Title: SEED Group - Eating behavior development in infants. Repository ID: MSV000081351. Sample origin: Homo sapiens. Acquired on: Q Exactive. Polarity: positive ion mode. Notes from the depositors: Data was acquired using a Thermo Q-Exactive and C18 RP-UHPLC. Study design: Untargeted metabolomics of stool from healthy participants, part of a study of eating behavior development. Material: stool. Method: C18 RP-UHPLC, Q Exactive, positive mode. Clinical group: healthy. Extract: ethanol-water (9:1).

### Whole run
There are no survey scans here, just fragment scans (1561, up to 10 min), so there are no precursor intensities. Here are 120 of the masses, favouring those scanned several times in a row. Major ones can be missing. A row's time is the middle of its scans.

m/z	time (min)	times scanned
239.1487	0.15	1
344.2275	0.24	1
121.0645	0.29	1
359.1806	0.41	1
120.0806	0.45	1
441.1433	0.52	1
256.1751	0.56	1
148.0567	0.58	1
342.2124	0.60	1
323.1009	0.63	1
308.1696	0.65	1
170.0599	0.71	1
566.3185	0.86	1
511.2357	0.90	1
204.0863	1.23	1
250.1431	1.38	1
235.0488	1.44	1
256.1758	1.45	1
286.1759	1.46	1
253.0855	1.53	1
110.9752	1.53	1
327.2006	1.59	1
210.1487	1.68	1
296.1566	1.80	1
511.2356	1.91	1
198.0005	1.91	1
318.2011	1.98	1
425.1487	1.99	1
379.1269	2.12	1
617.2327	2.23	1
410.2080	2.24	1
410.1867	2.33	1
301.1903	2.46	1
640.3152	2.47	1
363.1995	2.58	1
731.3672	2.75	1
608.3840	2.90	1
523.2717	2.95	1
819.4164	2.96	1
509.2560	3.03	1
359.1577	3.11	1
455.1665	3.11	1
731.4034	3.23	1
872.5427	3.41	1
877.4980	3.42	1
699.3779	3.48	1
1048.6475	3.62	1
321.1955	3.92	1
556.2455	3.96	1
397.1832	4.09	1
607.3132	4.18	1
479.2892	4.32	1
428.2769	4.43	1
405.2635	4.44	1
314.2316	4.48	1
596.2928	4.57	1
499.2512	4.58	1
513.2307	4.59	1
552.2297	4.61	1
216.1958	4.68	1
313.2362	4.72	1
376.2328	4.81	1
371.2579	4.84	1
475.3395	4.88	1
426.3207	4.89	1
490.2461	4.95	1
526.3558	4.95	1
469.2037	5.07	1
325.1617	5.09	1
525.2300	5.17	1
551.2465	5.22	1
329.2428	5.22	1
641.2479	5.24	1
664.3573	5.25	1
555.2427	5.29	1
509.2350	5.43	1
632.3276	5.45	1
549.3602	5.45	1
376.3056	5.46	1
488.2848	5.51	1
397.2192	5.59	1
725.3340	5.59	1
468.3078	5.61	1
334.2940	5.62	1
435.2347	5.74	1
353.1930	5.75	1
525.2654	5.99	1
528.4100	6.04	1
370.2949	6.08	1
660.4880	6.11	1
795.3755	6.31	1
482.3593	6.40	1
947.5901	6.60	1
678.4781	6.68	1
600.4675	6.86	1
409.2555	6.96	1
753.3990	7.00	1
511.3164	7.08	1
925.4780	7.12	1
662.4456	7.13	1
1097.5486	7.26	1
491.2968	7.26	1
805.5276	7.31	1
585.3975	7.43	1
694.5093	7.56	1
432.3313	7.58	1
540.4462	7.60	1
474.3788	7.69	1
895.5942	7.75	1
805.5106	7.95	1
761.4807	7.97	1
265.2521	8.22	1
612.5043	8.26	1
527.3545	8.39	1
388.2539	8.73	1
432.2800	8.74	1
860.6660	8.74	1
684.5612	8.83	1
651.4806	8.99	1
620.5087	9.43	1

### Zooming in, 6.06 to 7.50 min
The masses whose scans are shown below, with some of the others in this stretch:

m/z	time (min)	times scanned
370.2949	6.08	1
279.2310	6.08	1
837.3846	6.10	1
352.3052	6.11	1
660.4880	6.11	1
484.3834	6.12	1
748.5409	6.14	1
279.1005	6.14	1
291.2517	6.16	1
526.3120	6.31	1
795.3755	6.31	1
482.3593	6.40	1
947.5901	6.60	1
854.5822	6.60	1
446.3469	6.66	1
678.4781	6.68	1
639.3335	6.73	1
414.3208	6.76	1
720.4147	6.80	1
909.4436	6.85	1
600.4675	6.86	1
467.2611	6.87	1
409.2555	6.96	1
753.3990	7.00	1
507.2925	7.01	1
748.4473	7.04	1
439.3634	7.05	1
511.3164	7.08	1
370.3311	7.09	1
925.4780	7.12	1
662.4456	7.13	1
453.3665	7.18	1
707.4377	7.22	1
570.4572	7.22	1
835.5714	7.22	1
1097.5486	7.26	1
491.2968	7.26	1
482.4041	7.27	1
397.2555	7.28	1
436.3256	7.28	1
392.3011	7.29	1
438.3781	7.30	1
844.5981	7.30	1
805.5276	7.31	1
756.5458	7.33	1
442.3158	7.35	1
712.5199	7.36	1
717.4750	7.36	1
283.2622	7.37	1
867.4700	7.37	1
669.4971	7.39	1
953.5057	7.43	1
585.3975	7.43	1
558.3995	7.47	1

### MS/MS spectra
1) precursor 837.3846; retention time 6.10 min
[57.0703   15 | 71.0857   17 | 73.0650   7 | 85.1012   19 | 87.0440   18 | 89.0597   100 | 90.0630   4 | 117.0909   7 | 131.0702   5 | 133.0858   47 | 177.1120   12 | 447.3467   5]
By mass alone: 117.0909 C6H13O2+, 89.0597 C4H9O2+, 87.0440 C4H7O2+, 85.1012 C6H13+, 73.0650 C4H9O+, 71.0857 C5H11+, 57.0703 C4H9+.

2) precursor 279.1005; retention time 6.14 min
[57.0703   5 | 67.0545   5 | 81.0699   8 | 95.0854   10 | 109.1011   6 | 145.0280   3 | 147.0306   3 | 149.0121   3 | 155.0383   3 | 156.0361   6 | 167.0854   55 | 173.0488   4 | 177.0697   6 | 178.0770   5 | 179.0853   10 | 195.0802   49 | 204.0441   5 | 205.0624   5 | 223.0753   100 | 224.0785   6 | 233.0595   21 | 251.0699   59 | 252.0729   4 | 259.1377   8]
Ion C18H15O3+, likely [M+H]+ of C18H14O3; structure open.
Assigned peaks: 67.0545: C5H7+ | 81.0699: C6H9+ loss of C12H6O3 | 167.0854: C13H11+ loss of C5H4O3 | 177.0697: C14H9+ loss of C4H6O3 | 179.0853: C14H11+ loss of C4H4O3 | 195.0802: C14H11O+ loss of C4H4O2 | 223.0753: C15H11O2+ loss of C3H4O | 233.0595: C16H9O2+ loss of C2H6O | 251.0699: C16H11O3+ loss of C2H4
Chance of each structure for C18H14O3 [M+H]+: 0.34 2-ethoxy-3-phenylnaphthalene-1,4-dione, CCOC1=C(c2ccccc2)C(=O)c2ccccc2C1=O | 0.12 2-ethoxy-6-phenylnaphthalene-1,4-dione, CCOC1=CC(=O)c2cc(-c3ccccc3)ccc2C1=O | 0.05 2-(4-ethoxyphenyl)naphthalene-1,4-dione, CCOc1ccc(C2=CC(=O)c3ccccc3C2=O)cc1 | 0.03 2-ethoxy-5-phenylnaphthalene-1,4-dione, CCOC1=CC(=O)c2c(cccc2-c2ccccc2)C1=O | 0.46 not listed

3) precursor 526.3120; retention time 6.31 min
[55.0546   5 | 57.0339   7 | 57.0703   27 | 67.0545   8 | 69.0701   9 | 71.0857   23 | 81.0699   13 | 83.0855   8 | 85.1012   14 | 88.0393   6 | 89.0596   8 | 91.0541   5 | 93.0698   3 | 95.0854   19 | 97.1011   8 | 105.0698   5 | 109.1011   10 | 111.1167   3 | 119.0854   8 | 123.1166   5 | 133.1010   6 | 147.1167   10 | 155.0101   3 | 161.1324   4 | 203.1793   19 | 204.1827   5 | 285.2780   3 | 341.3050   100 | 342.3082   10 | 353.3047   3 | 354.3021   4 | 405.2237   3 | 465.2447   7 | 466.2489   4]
Ion formula C24H49NO9P+; adduct and structure open. Likely class: Glycerophospholipids.
Assigned peaks: 55.0546: C4H7+ | 57.0339: C3H5O+ | 57.0703: C4H9+ | 67.0545: C5H7+ | 69.0701: C5H9+ | 71.0857: C5H11+ | 81.0699: C6H9+ | 83.0855: C6H11+ | 85.1012: C6H13+ | 88.0393: C3H6NO2+ | 89.0596: C4H9O2+ | 91.0541: C7H7+ | 95.0854: C7H11+ | 97.1011: C7H13+ | 105.0698: C8H9+ | 109.1011: C8H13+ | 119.0854: C9H11+ | 123.1166: C9H15+ | 147.1167: C11H15+ | 203.1793: C15H23+ | 341.3050: C21H41O3+ loss of C3H8NO6P

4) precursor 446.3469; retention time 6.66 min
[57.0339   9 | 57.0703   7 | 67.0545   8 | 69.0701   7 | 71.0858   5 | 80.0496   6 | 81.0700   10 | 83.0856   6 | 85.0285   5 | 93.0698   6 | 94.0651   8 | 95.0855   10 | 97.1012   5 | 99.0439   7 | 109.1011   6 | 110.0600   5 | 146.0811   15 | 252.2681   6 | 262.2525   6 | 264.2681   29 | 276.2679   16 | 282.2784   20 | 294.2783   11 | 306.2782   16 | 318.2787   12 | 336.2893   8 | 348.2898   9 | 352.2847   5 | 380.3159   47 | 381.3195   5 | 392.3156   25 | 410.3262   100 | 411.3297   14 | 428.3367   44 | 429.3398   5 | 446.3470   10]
Ion C24H48NO6+, likely [M+H]+ of C24H47NO6; structure open.
Assigned peaks: 57.0339: C3H5O+ | 57.0703: C4H9+ | 67.0545: C5H7+ | 69.0701: C5H9+ | 71.0858: C5H11+ | 80.0496: C5H6N+ | 81.0700: C6H9+ | 83.0856: C6H11+ | 85.0285: C4H5O2+ | 93.0698: C7H9+ | 94.0651: C6H8N+ | 95.0855: C7H11+ | 97.1012: C7H13+ | 99.0439: C5H7O2+ | 109.1011: C8H13+ | 110.0600: C6H8NO+ | 146.0811: C6H12NO3+ | 252.2681: C17H34N+ loss of C7H14O6 | 264.2681: C18H34N+ loss of C6H14O6 | 282.2784: C18H36NO+ loss of C6H12O5 | 294.2783: C19H36NO+ loss of C5H12O5 | 318.2787: C21H36NO+ | 336.2893: C21H38NO2+ | 348.2898: C22H38NO2+ | 352.2847: C21H38NO3+ | 380.3159: C23H42NO3+ | 392.3156: C24H42NO3+ loss of 3 H2O | 410.3262: C24H44NO4+ loss of 2 H2O | 428.3367: C24H46NO5+ loss of H2O | 446.3470: C24H48NO6+ precursor

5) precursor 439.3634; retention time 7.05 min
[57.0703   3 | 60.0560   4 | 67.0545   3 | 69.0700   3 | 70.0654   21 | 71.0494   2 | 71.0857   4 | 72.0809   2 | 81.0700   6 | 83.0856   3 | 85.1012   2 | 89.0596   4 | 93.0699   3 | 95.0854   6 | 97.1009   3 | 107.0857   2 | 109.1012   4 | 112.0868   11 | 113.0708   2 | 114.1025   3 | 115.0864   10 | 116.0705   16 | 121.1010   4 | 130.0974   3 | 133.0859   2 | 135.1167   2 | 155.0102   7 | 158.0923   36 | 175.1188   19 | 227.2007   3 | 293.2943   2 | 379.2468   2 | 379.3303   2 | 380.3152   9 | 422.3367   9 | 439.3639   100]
Tentatively the lipid FA 18:1 amide of arginine (C24H46N4O3, [M+H]+).
Assigned peaks: 57.0703: C4H9+ | 67.0545: C5H7+ | 69.0700: C5H9+ | 70.0654: C4H8N+ | 71.0494: C4H7O+ | 71.0857: C5H11+ | 72.0809: C4H10N+ | 81.0700: C6H9+ | 83.0856: C6H11+ | 85.1012: C6H13+ | 93.0699: C7H9+ | 95.0854: C7H11+ | 97.1009: C7H13+ | 107.0857: C8H11+ | 109.1012: C8H13+ | 112.0868: C5H10N3+ | 113.0708: C5H9N2O+ | 114.1025: C5H12N3+ | 115.0864: C5H11N2O+ | 116.0705: C5H10NO2+ | 121.1010: C9H13+ | 130.0974: C5H12N3O+ | 135.1167: C10H15+ | 158.0923: C6H12N3O2+ | 175.1188: C6H15N4O2+ | 227.2007: C14H27O2+ | 293.2943: C19H37N2+ loss of C5H10N2O3 | 379.3303: C23H43N2O2+ loss of CH4N2O | 380.3152: C23H42NO3+ loss of CH5N3 | 422.3367: C24H44N3O3+ loss of NH3 | 439.3639: C24H47N4O3+ precursor

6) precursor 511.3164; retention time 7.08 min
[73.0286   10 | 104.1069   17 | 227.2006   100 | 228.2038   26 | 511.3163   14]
Ranked ion formulas (unconfirmed): C30H43N2O5+ 0.55. Under C30H43N2O5+: fragment formulas: 227.2006 C14H27O2+, 104.1069 C5H14NO+, 73.0286 C3H5O2+.

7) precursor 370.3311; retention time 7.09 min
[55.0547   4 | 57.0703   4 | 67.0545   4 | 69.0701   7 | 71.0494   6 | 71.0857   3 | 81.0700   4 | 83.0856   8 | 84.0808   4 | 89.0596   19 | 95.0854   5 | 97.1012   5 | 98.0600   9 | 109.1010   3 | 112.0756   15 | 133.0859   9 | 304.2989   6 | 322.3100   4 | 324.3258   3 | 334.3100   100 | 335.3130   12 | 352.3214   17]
Ion C22H44NO3+, likely [M+H]+ of C22H43NO3; structure open.
Assigned peaks: 55.0547: C4H7+ | 69.0701: C5H9+ | 71.0494: C4H7O+ | 81.0700: C6H9+ | 83.0856: C6H11+ | 95.0854: C7H11+ | 97.1012: C7H13+ | 98.0600: C5H8NO+ | 112.0756: C6H10NO+ | 304.2989: C21H38N+ | 334.3100: C22H40NO+ loss of 2 H2O | 352.3214: C22H42NO2+ loss of H2O

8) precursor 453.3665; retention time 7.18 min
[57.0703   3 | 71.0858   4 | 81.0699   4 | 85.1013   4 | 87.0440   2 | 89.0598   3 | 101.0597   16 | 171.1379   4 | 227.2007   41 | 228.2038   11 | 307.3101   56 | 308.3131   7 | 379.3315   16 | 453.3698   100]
Ranked ion formulas (unconfirmed): C26H49N2O4+ 0.16. Neutral losses: C6H10O4 to 307.3101. By mass alone: 171.1379 C10H19O2+, 101.0597 C5H9O2+, 89.0598 C4H9O2+, 85.1013 C6H13+, 81.0699 C6H9+, 71.0858 C5H11+, 57.0703 C4H9+.

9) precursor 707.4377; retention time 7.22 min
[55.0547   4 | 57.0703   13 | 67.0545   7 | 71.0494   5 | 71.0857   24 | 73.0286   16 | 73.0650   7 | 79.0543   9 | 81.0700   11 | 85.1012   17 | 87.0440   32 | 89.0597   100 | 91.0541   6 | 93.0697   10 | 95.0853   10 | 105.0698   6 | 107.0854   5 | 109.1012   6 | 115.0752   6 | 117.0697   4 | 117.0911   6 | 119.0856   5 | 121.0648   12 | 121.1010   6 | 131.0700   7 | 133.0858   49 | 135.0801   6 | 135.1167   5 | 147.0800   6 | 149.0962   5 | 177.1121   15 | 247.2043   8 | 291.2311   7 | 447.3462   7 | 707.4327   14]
Ranked ion formulas (unconfirmed): C39H63O11+ 0.21. By mass alone: 149.0962 C10H13O+, 131.0700 C6H11O3+, 121.1010 C9H13+, 121.0648 C8H9O+, 119.0856 C9H11+, 117.0911 C6H13O2+, 115.0752 C6H11O2+, 109.1012 C8H13+, 105.0698 C8H9+, 95.0853 C7H11+, 93.0697 C7H9+, 91.0541 C7H7+, 89.0597 C4H9O2+, 87.0440 C4H7O2+, 85.1012 C6H13+, 81.0700 C6H9+, 79.0543 C6H7+, 73.0650 C4H9O+, 73.0286 C3H5O2+, 71.0857 C5H11+, 67.0545 C5H7+, 57.0703 C4H9+.

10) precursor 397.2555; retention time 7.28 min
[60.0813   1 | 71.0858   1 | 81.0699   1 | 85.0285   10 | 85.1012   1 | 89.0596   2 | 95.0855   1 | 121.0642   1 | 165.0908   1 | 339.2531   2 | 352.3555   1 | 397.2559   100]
Ranked ion formulas (unconfirmed): C20H38NaO6+ 0.17. By mass alone: 95.0855 C7H11+, 89.0596 C4H9O2+, 85.0285 C4H5O2+, 81.0699 C6H9+, 71.0858 C5H11+, 60.0813 C3H10N+.

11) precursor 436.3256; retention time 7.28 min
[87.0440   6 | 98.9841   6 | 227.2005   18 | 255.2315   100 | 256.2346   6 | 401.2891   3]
Ion C22H46NO7+, likely [M+NH4]+ of C22H42O7; structure open.
Assigned peaks: 87.0440: C4H7O2+ | 227.2005: C14H27O2+ | 255.2315: C16H31O2+ loss of C6H15NO5
Chance of each structure for C22H42O7 [M+NH4]+: 0.16 CCCCCCCCCCCCCC(=O)OCCOCCOCCOCC(=O)O (in silico) | 0.09 2-[2-[2-(2-acetyloxyethoxy)ethoxy]ethoxy]ethyl dodecanoate, CCCCCCCCCCCC(=O)OCCOCCOCCOCCOC(C)=O | 0.75 not listed

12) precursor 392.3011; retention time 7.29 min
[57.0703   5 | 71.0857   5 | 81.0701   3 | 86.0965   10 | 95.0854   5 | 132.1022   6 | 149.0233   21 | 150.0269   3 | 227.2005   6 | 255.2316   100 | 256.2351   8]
Tentative composition C20H42NO6+.
Assigned peaks: 57.0703: C4H9+ | 71.0857: C5H11+ | 95.0854: C7H11+ | 227.2005: C14H27O2+ loss of C6H15NO4 | 255.2316: C16H31O2+ loss of C4H11NO4
Chance of each structure for C20H38O6 [M+NH4]+: 0.15 CCCCCCCCCCCCCC(=O)OCCOCCOCC(=O)O (in silico) | 0.85 not listed

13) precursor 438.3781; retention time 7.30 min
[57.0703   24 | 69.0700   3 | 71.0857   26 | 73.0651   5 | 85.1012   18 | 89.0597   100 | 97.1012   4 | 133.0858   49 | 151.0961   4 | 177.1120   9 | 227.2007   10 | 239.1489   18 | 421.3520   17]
Ion C23H52NO6+, likely [M+NH4]+ of C23H48O6; structure open. Likely class: Organooxygen compounds.
Assigned peaks: 57.0703: C4H9+ | 71.0857: C5H11+ | 73.0651: C4H9O+ | 85.1012: C6H13+ | 151.0961: C6H15O4+ | 227.2007: C14H27O2+ | 239.1489: C10H23O6+ loss of C13H29N | 421.3520: C23H49O6+ loss of NH3

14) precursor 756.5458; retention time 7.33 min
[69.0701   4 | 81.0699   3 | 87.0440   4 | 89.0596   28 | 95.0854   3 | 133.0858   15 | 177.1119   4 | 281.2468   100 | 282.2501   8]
Ion C38H78NO13+, likely [M+NH4]+ of C38H74O13; structure open.
Assigned peaks: 89.0596: C4H9O2+ | 281.2468: C18H33O2+
Chance of each structure for C38H74O13 [M+NH4]+: 0.10 CCCCCCC=CCCCCCCCC(=O)OCCOCCOCCOCCOCCOCCOCCOCCOCCOCCOCCO (in silico) | 0.03 CCCCCCC(O)CC=CCCCCCCCC(=O)OCCOCCOCCOCCOCCOCCOCCOCCOCCOCCO (in silico) | 0.87 not listed

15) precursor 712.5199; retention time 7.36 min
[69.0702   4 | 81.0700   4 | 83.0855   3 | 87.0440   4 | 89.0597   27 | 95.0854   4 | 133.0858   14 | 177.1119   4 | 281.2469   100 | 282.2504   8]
Ion C36H74NO12+, likely [M+NH4]+ of C36H70O12; structure open. Likely class: Fatty Acyls.
Assigned peaks: 89.0597: C4H9O2+ | 281.2469: C18H33O2+
Chance of each structure for C36H70O12 [M+NH4]+: 0.07 CCCCCCC(O)CC=CCCCCCCCC(=O)OCCOCCOCCOCCOCCOCCOCCOCCOCCO (in silico) | 0.03 CCCCCCC=CCCCCCCCC(=O)OCCOCCOCCOCCOCCOCCOCCOCCOCCOCCO (in silico) | 0.90 not listed

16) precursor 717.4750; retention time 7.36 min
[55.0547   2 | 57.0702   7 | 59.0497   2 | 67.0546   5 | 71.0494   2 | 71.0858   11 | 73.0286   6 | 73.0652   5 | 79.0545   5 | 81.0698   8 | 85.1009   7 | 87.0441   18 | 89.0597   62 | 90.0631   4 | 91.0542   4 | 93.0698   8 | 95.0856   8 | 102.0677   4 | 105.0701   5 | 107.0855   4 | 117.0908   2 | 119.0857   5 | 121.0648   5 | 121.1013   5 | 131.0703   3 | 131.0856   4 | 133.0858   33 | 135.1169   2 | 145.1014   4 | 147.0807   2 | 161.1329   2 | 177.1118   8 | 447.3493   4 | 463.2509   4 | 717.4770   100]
Comes out with scan 15, and together they fit one molecule, C36H70O12, as [M+NH4]+ there and [M+Na]+ here. The ion is then C36H70NaO12+.
Assigned peaks: 57.0702: C4H9+ | 67.0546: C5H7+ | 71.0858: C5H11+ | 73.0286: C3H5O2+ | 73.0652: C4H9O+ | 79.0545: C6H7+ | 81.0698: C6H9+ | 85.1009: C6H13+ | 87.0441: C4H7O2+ | 89.0597: C4H9O2+ | 91.0542: C7H7+ | 93.0698: C7H9+ | 95.0856: C7H11+ | 105.0701: C8H9+ | 107.0855: C8H11+ | 119.0857: C9H11+ | 121.0648: C8H9O+ | 121.1013: C9H13+ | 131.0703: C6H11O3+ | 131.0856: C10H11+ | 145.1014: C11H13+ | 177.1118: C8H17O4+ | 463.2509: C20H40NaO10+ | 717.4770: C36H70NaO12+ precursor

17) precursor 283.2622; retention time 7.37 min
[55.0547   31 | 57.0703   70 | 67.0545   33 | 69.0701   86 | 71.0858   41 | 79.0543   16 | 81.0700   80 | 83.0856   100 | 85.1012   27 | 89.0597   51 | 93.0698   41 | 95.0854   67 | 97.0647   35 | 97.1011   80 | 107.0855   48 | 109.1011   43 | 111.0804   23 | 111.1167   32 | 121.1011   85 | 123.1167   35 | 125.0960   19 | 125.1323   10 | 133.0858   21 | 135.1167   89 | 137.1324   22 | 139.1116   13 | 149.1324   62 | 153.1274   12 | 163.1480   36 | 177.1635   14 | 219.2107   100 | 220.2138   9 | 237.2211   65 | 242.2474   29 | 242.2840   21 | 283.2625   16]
Level 3: C18H34O2 | [M+H]+ | FA 18:1 or isomer. The chain is known only by its carbons and double bonds. Belongs to fatty acid.
Assigned peaks: 55.0547: C4H7+ | 57.0703: C4H9+ | 67.0545: C5H7+ | 69.0701: C5H9+ | 71.0858: C5H11+ | 79.0543: C6H7+ | 81.0700: C6H9+ | 83.0856: C6H11+ | 85.1012: C6H13+ loss of C12H22O2 | 93.0698: C7H9+ | 95.0854: C7H11+ loss of C11H24O2 | 97.0647: C6H9O+ loss of C12H26O | 97.1011: C7H13+ loss of C11H22O2 | 107.0855: C8H11+ | 109.1011: C8H13+ loss of C10H22O2 | 111.0804: C7H11O+ loss of C11H24O | 111.1167: C8H15+ loss of C10H20O2 | 121.1011: C9H13+ | 123.1167: C9H15+ loss of C9H20O2 | 125.0960: C8H13O+ loss of C10H22O | 135.1167: C10H15+ | 137.1324: C10H17+ loss of C8H18O2 | 139.1116: C9H15O+ loss of C9H20O | 149.1324: C11H17+ | 219.2107: C16H27+ | 283.2625: C18H35O2+ precursor

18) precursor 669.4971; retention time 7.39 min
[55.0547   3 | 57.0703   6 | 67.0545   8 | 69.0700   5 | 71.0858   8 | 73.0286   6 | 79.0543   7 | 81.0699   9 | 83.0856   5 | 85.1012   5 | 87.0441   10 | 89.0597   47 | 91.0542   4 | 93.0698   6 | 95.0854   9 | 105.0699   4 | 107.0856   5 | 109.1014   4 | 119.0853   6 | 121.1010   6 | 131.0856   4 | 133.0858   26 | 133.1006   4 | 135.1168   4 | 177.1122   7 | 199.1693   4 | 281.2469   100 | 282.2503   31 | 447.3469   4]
By mass alone: 121.1010 C9H13+, 119.0853 C9H11+, 107.0856 C8H11+, 95.0854 C7H11+, 93.0698 C7H9+, 89.0597 C4H9O2+, 87.0441 C4H7O2+, 81.0699 C6H9+, 79.0543 C6H7+, 73.0286 C3H5O2+, 71.0858 C5H11+, 69.0700 C5H9+, 67.0545 C5H7+, 57.0703 C4H9+.

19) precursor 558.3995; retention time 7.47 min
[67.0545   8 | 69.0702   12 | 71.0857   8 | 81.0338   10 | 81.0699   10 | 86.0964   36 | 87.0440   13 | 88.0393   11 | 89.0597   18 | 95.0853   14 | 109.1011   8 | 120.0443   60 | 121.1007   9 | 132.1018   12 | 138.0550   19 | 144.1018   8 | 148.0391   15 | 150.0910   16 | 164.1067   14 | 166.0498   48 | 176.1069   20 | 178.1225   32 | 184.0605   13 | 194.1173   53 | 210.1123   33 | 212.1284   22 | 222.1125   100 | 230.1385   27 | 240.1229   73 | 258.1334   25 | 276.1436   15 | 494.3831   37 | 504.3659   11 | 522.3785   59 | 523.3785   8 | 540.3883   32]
Tentative composition C30H56NO8+.
Assigned peaks: 67.0545: C5H7+ | 69.0702: C5H9+ | 71.0857: C5H11+ | 81.0338: C5H5O+ | 81.0699: C6H9+ | 86.0964: C5H12N+ | 87.0440: C4H7O2+ | 88.0393: C3H6NO2+ | 95.0853: C7H11+ | 109.1011: C8H13+ | 120.0443: C7H6NO+ | 121.1007: C9H13+ | 132.1018: C6H14NO2+ | 138.0550: C7H8NO2+ | 144.1018: C7H14NO2+ | 148.0391: C8H6NO2+ | 150.0910: C9H12NO+ | 164.1067: C10H14NO+ | 166.0498: C8H8NO3+ | 176.1069: C11H14NO+ | 178.1225: C11H16NO+ | 184.0605: C8H10NO4+ | 194.1173: C11H16NO2+ | 210.1123: C11H16NO3+ | 212.1284: C11H18NO3+ | 222.1125: C12H16NO3+ | 230.1385: C11H20NO4+ | 240.1229: C12H18NO4+ | 258.1334: C12H20NO5+ | 276.1436: C12H22NO6+ | 494.3831: C29H52NO5+ loss of CH2O2 + H2O | 522.3785: C30H52NO6+ loss of 2 H2O | 540.3883: C30H54NO7+ loss of H2O

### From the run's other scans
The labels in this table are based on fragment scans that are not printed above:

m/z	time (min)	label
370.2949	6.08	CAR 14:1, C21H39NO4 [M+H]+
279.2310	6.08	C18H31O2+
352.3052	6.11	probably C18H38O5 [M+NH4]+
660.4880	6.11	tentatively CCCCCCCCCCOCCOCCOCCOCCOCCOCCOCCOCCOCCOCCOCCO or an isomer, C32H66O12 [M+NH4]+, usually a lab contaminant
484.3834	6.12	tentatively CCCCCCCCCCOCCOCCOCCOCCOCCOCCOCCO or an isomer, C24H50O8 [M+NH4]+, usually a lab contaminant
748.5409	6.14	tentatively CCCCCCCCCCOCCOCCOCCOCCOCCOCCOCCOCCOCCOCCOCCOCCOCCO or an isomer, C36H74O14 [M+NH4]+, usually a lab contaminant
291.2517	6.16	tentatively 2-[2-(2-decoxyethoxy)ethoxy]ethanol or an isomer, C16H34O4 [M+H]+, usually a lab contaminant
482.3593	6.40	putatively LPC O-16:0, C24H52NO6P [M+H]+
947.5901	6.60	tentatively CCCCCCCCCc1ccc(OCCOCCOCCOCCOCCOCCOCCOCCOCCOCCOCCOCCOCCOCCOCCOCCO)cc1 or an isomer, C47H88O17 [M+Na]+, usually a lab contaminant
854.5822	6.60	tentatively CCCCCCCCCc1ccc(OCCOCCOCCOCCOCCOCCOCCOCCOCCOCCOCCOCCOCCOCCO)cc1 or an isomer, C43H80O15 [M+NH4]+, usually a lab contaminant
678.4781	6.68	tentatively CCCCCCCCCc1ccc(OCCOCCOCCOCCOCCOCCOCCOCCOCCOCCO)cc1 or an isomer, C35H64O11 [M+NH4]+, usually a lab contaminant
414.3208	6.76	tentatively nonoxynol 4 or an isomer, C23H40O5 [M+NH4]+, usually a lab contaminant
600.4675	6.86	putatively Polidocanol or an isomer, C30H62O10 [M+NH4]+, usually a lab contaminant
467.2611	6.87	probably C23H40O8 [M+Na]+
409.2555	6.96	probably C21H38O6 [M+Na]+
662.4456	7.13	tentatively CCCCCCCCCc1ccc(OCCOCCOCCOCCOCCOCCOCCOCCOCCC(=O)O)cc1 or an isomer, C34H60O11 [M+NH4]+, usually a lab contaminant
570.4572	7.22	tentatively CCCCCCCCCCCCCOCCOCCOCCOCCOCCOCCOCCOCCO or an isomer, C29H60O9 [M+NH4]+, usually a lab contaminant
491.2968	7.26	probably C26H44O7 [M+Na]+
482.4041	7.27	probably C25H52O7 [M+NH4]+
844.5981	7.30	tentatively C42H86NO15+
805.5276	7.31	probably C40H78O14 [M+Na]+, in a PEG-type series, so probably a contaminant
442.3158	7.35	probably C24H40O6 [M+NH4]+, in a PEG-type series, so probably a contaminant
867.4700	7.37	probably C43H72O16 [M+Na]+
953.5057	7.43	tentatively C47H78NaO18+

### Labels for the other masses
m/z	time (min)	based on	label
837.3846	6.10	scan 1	not assigned
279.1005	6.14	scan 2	probably C18H14O3 [M+H]+
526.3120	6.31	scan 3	C24H49NO9P+
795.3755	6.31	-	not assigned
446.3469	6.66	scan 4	probably C24H47NO6 [M+H]+
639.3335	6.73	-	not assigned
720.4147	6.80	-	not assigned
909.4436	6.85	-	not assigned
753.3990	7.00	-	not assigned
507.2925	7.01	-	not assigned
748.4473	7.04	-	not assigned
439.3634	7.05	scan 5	tentatively FA 18:1 amide of arginine, C24H46N4O3 [M+H]+
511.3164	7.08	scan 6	not assigned
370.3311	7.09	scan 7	probably C22H43NO3 [M+H]+
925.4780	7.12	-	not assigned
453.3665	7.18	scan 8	not assigned
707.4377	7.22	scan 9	not assigned
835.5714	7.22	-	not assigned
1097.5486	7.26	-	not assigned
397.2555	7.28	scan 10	not assigned
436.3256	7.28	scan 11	probably C22H42O7 [M+NH4]+
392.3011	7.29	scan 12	tentatively C20H42NO6+
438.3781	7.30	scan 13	probably C23H48O6 [M+NH4]+
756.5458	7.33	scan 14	probably C38H74O13 [M+NH4]+
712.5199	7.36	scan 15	probably C36H70O12 [M+NH4]+
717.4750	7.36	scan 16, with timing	probably [M+Na]+ of the molecule that gives 712.5199 (C36H70O12)
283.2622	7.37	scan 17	tentatively FA 18:1 or an isomer, C18H34O2 [M+H]+
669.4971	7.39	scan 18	not assigned
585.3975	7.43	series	probably a PEG-type polymer or detergent, one of a series 44.026 Da apart in neutral mass
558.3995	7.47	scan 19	tentatively C30H56NO8+

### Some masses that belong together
- At 7.36 min, 2 masses probably come from one molecule, C36H70O12: 712.5199 [M+NH4]+ and 717.4750 [M+Na]+.